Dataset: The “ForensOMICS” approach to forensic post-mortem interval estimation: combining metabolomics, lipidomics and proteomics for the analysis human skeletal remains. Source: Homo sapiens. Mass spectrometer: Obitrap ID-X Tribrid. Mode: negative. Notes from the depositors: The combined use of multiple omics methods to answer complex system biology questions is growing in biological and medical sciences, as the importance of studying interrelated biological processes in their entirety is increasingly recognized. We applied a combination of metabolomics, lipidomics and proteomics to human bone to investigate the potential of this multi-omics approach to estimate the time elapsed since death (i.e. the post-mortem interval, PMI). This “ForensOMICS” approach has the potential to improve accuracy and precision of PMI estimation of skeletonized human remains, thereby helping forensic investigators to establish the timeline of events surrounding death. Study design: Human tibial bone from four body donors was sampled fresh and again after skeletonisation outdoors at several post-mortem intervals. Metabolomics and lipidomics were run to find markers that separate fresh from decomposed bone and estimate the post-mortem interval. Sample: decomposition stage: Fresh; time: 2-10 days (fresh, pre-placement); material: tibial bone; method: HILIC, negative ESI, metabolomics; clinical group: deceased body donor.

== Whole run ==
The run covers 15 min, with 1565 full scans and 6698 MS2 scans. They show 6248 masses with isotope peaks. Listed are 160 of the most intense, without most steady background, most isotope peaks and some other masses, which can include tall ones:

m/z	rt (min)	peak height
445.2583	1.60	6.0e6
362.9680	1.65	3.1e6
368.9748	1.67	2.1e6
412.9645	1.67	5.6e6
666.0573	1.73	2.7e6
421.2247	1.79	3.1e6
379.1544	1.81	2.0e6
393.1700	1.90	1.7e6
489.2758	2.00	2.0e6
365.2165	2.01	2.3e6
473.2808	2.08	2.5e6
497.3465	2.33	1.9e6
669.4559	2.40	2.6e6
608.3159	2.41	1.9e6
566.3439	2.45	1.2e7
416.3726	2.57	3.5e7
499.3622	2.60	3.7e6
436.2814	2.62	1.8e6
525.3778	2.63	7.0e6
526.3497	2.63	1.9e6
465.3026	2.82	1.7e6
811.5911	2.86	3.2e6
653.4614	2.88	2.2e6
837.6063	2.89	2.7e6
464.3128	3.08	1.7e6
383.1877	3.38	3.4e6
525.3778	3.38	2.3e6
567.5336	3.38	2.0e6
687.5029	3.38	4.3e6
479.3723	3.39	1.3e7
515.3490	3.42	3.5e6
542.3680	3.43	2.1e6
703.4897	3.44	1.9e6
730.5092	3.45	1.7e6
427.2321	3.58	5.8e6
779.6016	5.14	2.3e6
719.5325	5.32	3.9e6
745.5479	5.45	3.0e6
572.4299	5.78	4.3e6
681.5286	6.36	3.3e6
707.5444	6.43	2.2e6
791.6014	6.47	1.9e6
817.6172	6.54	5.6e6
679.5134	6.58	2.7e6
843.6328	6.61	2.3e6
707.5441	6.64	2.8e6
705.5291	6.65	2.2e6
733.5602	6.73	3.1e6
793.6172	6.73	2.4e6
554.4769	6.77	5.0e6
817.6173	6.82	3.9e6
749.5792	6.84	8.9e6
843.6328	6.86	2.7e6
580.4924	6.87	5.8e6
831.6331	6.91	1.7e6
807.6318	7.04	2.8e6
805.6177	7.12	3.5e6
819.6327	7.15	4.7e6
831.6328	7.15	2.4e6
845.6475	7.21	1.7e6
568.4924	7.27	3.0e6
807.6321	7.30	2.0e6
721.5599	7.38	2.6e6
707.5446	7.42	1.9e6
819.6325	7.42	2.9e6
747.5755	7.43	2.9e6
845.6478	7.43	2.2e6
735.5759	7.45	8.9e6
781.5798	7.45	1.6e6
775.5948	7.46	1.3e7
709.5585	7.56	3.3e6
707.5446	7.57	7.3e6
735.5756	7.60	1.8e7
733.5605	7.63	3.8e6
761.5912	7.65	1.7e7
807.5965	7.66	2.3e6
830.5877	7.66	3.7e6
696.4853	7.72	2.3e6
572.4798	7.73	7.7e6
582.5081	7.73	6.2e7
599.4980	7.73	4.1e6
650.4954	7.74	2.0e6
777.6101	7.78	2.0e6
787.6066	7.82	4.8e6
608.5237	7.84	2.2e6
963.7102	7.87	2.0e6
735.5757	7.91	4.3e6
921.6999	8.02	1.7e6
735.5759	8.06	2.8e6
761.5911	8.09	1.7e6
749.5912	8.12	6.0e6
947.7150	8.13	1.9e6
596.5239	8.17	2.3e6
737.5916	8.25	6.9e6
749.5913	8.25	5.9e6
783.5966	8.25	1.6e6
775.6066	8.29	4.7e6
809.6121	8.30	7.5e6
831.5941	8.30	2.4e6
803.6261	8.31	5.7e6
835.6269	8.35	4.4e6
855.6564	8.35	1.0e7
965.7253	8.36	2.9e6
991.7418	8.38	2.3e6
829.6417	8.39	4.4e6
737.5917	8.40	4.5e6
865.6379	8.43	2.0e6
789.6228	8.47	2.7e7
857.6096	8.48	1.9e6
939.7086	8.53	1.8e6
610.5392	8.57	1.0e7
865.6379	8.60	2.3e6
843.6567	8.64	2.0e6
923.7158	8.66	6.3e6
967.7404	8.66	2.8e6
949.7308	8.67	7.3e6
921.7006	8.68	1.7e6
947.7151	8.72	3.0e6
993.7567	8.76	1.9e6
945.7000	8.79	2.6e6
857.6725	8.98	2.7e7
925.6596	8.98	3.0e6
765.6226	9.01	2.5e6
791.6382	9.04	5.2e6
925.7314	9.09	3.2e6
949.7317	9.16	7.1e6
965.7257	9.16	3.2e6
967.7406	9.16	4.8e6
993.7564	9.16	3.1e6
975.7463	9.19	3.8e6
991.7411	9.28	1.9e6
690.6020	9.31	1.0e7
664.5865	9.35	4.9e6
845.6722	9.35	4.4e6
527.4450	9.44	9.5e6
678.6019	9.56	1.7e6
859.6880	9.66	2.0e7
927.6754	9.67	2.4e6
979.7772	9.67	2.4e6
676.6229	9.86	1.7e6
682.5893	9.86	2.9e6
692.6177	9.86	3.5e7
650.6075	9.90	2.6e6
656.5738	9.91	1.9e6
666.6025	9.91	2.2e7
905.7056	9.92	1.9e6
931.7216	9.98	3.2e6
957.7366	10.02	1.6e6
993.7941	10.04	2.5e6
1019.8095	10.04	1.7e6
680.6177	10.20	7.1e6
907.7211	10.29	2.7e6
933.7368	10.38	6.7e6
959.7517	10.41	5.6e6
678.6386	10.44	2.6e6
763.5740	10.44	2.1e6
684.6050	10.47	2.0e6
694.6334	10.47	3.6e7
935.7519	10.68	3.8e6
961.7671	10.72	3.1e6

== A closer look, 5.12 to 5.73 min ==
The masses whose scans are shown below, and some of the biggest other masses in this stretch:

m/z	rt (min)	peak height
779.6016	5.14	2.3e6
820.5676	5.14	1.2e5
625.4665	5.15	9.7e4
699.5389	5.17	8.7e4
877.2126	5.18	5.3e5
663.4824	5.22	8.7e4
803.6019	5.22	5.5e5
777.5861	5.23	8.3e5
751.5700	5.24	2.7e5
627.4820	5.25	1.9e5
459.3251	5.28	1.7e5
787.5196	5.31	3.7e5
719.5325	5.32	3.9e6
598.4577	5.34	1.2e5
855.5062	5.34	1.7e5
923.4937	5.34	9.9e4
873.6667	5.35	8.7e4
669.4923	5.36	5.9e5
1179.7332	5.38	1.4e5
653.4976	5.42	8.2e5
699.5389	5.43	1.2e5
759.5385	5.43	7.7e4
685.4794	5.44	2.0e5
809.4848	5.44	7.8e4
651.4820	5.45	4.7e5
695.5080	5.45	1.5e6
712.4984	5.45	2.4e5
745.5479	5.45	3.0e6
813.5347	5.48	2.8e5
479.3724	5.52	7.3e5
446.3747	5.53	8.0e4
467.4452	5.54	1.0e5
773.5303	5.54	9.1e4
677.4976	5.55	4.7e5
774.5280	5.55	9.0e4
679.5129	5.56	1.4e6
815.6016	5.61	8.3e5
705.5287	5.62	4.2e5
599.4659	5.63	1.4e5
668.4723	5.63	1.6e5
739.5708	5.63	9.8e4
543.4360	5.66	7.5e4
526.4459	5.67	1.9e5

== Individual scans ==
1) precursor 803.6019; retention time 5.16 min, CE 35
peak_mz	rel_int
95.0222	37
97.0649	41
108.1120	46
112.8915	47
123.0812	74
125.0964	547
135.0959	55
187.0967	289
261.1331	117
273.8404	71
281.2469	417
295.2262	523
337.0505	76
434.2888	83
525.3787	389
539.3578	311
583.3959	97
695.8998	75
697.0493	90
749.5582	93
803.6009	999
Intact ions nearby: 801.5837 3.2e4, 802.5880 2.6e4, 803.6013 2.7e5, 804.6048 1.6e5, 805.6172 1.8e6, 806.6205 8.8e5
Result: Best ion formula, uncertain: C48H83O9-.
Fragment ions:
97.0649 = C6H9O-
123.0812 = C8H11O-
125.0964 = C8H13O-
187.0967 = C9H15O4-
261.1331 = C12H21O6-
281.2469 = C18H33O2-
295.2262 = C18H31O3-
803.6009 = precursor

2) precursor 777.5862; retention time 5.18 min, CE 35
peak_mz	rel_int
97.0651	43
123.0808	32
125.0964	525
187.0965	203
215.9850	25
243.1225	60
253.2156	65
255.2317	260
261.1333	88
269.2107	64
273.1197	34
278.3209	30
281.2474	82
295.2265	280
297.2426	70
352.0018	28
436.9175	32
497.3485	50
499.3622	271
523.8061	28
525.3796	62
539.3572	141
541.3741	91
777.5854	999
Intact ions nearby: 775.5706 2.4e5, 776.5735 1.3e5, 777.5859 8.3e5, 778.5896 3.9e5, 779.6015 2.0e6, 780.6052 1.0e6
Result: Best ion formula, uncertain: C46H81O9-.
Fragment ions:
97.0651 = C6H9O-
123.0808 = C8H11O-
125.0964 = C8H13O-
187.0965 = C9H15O4-
243.1225 = C12H19O5-
253.2156 = C16H29O2-
255.2317 = C16H31O2-
261.1333 = C12H21O6-
269.2107 = C16H29O3-
281.2474 = C18H33O2-
295.2265 = C18H31O3-
297.2426 = C18H33O3-
499.3622 = C28H51O7-
539.3572 = C30H51O8-
777.5854 = precursor

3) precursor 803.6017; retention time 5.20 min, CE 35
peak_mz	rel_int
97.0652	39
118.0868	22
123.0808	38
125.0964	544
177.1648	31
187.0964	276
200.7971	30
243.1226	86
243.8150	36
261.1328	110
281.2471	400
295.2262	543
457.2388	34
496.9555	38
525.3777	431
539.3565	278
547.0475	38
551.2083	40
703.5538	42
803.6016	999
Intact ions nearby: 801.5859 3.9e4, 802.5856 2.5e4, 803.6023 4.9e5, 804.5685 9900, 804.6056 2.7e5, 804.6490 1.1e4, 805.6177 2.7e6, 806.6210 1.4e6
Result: Best ion formula, uncertain: C48H83O9-.
Fragment ions:
97.0652 = C6H9O-
123.0808 = C8H11O-
125.0964 = C8H13O-
177.1648 = C13H21-
187.0964 = C9H15O4-
243.1226 = C12H19O5-
261.1328 = C12H21O6-
281.2471 = C18H33O2-
295.2262 = C18H31O3-
525.3777 = C30H53O7-
539.3565 = C30H51O8-
803.6016 = precursor

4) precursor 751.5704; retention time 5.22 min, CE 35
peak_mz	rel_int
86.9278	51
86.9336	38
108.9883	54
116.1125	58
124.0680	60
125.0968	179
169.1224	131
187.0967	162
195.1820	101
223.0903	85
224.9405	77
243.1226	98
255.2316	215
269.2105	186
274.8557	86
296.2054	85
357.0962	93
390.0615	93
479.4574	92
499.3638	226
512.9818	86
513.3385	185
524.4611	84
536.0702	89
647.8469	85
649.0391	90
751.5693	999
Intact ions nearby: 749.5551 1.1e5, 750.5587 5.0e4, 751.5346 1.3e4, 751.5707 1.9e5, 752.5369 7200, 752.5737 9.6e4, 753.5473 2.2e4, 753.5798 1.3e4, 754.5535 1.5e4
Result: Best ion formula, uncertain: C44H79O9-.

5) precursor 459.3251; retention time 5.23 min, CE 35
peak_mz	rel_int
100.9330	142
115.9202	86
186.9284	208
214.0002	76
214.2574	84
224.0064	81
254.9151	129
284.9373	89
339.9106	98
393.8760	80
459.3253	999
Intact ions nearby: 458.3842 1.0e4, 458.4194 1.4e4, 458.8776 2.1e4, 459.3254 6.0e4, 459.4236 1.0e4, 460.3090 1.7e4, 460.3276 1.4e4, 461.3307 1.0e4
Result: Best ion formula, uncertain: C32H43O2-. Another ion of the same compound would help confirm this.

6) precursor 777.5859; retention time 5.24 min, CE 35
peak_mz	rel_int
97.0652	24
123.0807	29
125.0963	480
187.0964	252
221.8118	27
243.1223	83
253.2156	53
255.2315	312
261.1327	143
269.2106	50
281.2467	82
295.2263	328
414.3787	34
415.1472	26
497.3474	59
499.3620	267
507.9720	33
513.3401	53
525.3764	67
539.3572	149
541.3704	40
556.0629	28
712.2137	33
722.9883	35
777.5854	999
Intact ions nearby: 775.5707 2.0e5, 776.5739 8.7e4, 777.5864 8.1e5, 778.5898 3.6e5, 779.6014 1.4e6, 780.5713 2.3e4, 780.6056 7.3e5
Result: Best ion formula, uncertain: C46H81O9-.
Fragment ions:
97.0652 = C6H9O-
123.0807 = C8H11O-
125.0963 = C8H13O-
187.0964 = C9H15O4-
243.1223 = C12H19O5-
253.2156 = C16H29O2-
255.2315 = C16H31O2-
261.1327 = C12H21O6-
269.2106 = C16H29O3-
281.2467 = C18H33O2-
295.2263 = C18H31O3-
499.3620 = C28H51O7-
513.3401 = C28H49O8-
525.3764 = C30H53O7-
539.3572 = C30H51O8-
541.3704 = C30H53O8-
777.5854 = precursor

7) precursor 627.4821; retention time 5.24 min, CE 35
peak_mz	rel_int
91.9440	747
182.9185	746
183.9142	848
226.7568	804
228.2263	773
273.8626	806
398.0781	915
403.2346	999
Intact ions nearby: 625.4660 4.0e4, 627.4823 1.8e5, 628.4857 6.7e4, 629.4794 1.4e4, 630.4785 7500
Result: Best ion formula, uncertain: C36H67O8-. Much of the strong signal is not assigned to this ion.

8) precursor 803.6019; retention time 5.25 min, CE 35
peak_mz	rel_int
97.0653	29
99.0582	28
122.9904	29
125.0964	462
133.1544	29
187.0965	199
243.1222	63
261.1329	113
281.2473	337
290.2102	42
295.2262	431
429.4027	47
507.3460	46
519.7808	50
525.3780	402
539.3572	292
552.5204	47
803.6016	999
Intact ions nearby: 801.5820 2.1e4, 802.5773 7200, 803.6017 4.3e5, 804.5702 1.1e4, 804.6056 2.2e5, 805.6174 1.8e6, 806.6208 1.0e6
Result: Best ion formula, uncertain: C48H83O9-.
Fragment ions:
97.0653 = C6H9O-
125.0964 = C8H13O-
187.0965 = C9H15O4-
243.1222 = C12H19O5-
261.1329 = C12H21O6-
281.2473 = C18H33O2-
295.2262 = C18H31O3-
525.3780 = C30H53O7-
539.3572 = C30H51O8-
803.6016 = precursor

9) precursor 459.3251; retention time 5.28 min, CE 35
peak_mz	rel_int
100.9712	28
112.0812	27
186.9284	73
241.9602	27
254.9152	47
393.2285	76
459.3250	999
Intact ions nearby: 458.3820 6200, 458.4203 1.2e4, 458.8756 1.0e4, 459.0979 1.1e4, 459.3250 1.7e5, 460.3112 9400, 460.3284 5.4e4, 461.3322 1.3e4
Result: Best ion formula, uncertain: C32H43O2-. Another ion of the same compound would help confirm this.

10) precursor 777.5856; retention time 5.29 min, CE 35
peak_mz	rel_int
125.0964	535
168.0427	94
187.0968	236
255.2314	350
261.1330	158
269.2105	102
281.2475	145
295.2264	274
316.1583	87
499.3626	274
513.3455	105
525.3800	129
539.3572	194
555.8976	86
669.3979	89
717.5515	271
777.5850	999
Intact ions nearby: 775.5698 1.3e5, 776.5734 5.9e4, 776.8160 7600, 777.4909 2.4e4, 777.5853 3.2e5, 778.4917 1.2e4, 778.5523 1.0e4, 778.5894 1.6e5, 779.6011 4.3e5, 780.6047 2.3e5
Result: Best ion formula, uncertain: C46H81O9-.
Fragment ions:
125.0964 = C8H13O-
168.0427 = C8H8O4-•
187.0968 = C9H15O4-
255.2314 = C16H31O2-
261.1330 = C12H21O6-
269.2105 = C16H29O3-
281.2475 = C18H33O2-
295.2264 = C18H31O3-
499.3626 = C28H51O7-
539.3572 = C30H51O8-
777.5850 = precursor

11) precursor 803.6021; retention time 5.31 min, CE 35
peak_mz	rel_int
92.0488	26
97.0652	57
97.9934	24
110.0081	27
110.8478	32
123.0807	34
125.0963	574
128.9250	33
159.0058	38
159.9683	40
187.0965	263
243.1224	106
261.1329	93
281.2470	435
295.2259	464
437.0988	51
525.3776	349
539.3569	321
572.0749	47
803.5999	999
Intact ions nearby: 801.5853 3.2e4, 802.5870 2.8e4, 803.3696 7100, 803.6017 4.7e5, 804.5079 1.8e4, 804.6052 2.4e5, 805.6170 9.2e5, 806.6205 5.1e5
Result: Best ion formula, uncertain: C48H83O9-.
Fragment ions:
97.0652 = C6H9O-
123.0807 = C8H11O-
125.0963 = C8H13O-
187.0965 = C9H15O4-
243.1224 = C12H19O5-
261.1329 = C12H21O6-
281.2470 = C18H33O2-
295.2259 = C18H31O3-
525.3776 = C30H53O7-
539.3569 = C30H51O8-
803.5999 = precursor

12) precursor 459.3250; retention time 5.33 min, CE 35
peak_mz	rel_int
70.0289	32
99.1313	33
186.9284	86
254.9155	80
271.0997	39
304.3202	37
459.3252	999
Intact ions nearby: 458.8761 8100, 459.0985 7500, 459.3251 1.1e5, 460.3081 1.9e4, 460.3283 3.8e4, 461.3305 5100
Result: Best ion formula, uncertain: C32H43O2-. Another ion of the same compound would help confirm this.

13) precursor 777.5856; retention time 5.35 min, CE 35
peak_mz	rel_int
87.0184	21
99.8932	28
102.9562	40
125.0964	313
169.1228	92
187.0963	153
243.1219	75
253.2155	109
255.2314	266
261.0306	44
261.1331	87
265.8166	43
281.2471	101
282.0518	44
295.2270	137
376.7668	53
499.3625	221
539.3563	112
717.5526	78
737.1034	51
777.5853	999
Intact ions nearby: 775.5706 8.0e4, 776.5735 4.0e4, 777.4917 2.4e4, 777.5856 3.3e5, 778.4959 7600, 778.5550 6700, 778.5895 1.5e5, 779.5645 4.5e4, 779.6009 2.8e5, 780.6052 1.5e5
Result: Best ion formula, uncertain: C46H81O9-.
Fragment ions:
125.0964 = C8H13O-
169.1228 = C10H17O2-
187.0963 = C9H15O4-
243.1219 = C12H19O5-
253.2155 = C16H29O2-
255.2314 = C16H31O2-
261.1331 = C12H21O6-
281.2471 = C18H33O2-
295.2270 = C18H31O3-
499.3625 = C28H51O7-
539.3563 = C30H51O8-
777.5853 = precursor

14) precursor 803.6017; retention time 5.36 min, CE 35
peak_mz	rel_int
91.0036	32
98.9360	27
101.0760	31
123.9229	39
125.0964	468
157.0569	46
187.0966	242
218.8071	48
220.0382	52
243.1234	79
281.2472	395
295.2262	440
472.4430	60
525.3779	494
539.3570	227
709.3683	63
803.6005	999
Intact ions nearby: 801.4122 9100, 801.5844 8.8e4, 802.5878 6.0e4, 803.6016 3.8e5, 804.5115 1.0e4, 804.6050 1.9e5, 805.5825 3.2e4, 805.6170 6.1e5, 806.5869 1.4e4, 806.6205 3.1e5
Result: Best ion formula, uncertain: C48H83O9-.
Fragment ions:
91.0036 = C2H3O4-
125.0964 = C8H13O-
187.0966 = C9H15O4-
243.1234 = C12H19O5-
281.2472 = C18H33O2-
295.2262 = C18H31O3-
525.3779 = C30H53O7-
539.3570 = C30H51O8-
803.6005 = precursor

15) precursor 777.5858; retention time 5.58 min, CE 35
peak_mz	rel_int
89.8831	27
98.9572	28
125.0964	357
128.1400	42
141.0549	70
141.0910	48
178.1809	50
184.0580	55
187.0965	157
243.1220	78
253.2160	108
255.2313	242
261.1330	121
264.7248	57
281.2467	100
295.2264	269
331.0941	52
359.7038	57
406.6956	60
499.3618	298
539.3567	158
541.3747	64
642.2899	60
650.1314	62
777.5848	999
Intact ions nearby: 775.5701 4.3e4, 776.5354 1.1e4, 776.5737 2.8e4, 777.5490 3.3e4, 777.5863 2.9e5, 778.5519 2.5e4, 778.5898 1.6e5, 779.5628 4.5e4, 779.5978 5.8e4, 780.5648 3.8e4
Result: Best ion formula, uncertain: C46H81O9-.
Fragment ions:
125.0964 = C8H13O-
141.0549 = C7H9O3-
141.0910 = C8H13O2-
187.0965 = C9H15O4-
243.1220 = C12H19O5-
253.2160 = C16H29O2-
255.2313 = C16H31O2-
261.1330 = C12H21O6-
281.2467 = C18H33O2-
295.2264 = C18H31O3-
499.3618 = C28H51O7-
539.3567 = C30H51O8-
777.5848 = precursor

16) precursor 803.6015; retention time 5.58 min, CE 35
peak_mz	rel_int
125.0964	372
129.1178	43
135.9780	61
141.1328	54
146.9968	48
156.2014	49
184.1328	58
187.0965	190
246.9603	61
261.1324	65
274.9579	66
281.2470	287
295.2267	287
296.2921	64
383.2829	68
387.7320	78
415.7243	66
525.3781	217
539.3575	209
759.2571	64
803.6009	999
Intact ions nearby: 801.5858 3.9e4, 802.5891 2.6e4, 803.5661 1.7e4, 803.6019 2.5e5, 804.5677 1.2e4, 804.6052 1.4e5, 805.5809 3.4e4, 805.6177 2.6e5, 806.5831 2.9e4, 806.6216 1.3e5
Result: Best ion formula, uncertain: C48H83O9-.
Fragment ions:
125.0964 = C8H13O-
187.0965 = C9H15O4-
261.1324 = C12H21O6-
281.2470 = C18H33O2-
295.2267 = C18H31O3-
525.3781 = C30H53O7-
539.3575 = C30H51O8-
803.6009 = precursor

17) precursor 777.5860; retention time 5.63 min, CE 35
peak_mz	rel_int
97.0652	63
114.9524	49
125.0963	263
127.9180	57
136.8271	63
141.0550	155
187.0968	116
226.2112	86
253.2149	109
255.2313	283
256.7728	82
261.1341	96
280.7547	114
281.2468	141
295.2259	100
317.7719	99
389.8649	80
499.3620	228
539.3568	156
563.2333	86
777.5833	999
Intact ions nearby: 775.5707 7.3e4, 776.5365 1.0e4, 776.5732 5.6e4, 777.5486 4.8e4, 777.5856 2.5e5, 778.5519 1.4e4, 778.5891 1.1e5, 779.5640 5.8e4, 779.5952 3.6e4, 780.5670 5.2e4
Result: Best ion formula, uncertain: C46H81O9-.
Fragment ions:
97.0652 = C6H9O-
125.0963 = C8H13O-
141.0550 = C7H9O3-
187.0968 = C9H15O4-
255.2313 = C16H31O2-
281.2468 = C18H33O2-
295.2259 = C18H31O3-
499.3620 = C28H51O7-
539.3568 = C30H51O8-
777.5833 = precursor

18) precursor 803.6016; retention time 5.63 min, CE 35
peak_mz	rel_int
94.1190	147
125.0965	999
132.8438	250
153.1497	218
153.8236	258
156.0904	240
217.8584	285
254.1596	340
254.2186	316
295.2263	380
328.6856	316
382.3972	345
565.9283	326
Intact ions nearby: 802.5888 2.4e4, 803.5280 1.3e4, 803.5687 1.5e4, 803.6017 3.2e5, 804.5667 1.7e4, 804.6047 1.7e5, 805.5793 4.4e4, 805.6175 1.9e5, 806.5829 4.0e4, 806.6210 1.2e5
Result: Ion formula C48H83O9-; adduct and structure open. A better scan would help confirm this. Much of the strong signal is not assigned to this ion.

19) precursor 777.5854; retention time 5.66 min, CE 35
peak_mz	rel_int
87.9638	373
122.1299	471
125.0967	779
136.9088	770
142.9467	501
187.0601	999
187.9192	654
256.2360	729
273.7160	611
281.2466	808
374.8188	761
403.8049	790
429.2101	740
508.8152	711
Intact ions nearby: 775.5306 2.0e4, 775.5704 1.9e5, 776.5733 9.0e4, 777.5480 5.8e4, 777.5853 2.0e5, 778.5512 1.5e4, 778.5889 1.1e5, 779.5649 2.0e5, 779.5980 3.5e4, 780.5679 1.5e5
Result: Ion formula C46H81O9-; adduct and structure open. A better scan would help confirm this. Much of the strong signal is not assigned to this ion.

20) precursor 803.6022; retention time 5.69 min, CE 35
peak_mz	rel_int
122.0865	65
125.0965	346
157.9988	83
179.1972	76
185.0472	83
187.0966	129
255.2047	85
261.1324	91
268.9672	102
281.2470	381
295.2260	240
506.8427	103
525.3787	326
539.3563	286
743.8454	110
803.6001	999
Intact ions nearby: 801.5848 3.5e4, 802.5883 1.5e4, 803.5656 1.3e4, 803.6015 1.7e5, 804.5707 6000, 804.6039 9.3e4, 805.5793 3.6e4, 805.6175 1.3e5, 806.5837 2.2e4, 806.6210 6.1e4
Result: Best ion formula, uncertain: C48H83O9-.
Fragment ions:
125.0965 = C8H13O-
187.0966 = C9H15O4-
261.1324 = C12H21O6-
281.2470 = C18H33O2-
295.2260 = C18H31O3-
539.3563 = C30H51O8-
803.6001 = precursor

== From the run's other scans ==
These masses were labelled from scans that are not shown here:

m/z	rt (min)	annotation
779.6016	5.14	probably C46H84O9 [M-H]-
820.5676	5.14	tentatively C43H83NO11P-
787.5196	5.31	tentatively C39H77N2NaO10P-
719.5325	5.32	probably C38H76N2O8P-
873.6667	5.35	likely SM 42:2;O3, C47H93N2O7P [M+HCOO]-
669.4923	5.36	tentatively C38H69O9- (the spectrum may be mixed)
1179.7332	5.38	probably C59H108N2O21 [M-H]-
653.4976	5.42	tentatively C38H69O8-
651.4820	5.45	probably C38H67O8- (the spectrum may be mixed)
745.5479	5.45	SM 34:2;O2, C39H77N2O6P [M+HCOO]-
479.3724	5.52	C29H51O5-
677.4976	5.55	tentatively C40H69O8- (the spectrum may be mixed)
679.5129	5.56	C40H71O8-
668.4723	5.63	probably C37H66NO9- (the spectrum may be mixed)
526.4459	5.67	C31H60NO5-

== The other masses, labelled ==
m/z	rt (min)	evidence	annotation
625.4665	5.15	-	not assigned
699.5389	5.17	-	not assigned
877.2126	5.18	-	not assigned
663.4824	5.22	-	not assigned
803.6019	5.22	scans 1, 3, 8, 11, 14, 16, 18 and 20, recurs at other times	tentatively C48H83O9- (perhaps background, or a peak's tail)
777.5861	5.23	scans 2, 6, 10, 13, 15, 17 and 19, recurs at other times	tentatively C46H81O9- (perhaps background, or a peak's tail)
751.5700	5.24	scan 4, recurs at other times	tentatively C44H79O9- (perhaps background, or a peak's tail)
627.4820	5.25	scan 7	tentatively C36H67O8- (the spectrum may be mixed)
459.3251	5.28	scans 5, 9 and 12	tentatively C32H43O2-
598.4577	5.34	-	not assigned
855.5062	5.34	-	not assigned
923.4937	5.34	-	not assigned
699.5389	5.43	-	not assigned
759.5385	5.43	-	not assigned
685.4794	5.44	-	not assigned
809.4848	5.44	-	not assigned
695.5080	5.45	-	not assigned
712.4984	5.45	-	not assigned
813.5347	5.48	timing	probably [M+HCOO+HCOONa]- of the molecule that gives 745.5479 (SM 34:2;O2)
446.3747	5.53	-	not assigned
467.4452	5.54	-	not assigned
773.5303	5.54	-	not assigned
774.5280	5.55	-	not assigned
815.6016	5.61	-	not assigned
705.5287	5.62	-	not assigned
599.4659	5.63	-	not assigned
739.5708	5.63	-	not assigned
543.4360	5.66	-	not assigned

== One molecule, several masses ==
- At 5.45 min, 2 masses probably come from one molecule, SM 34:2;O2 (C39H77N2O6P): 745.5479 [M+HCOO]- and 813.5347 [M+HCOO+HCOONa]-.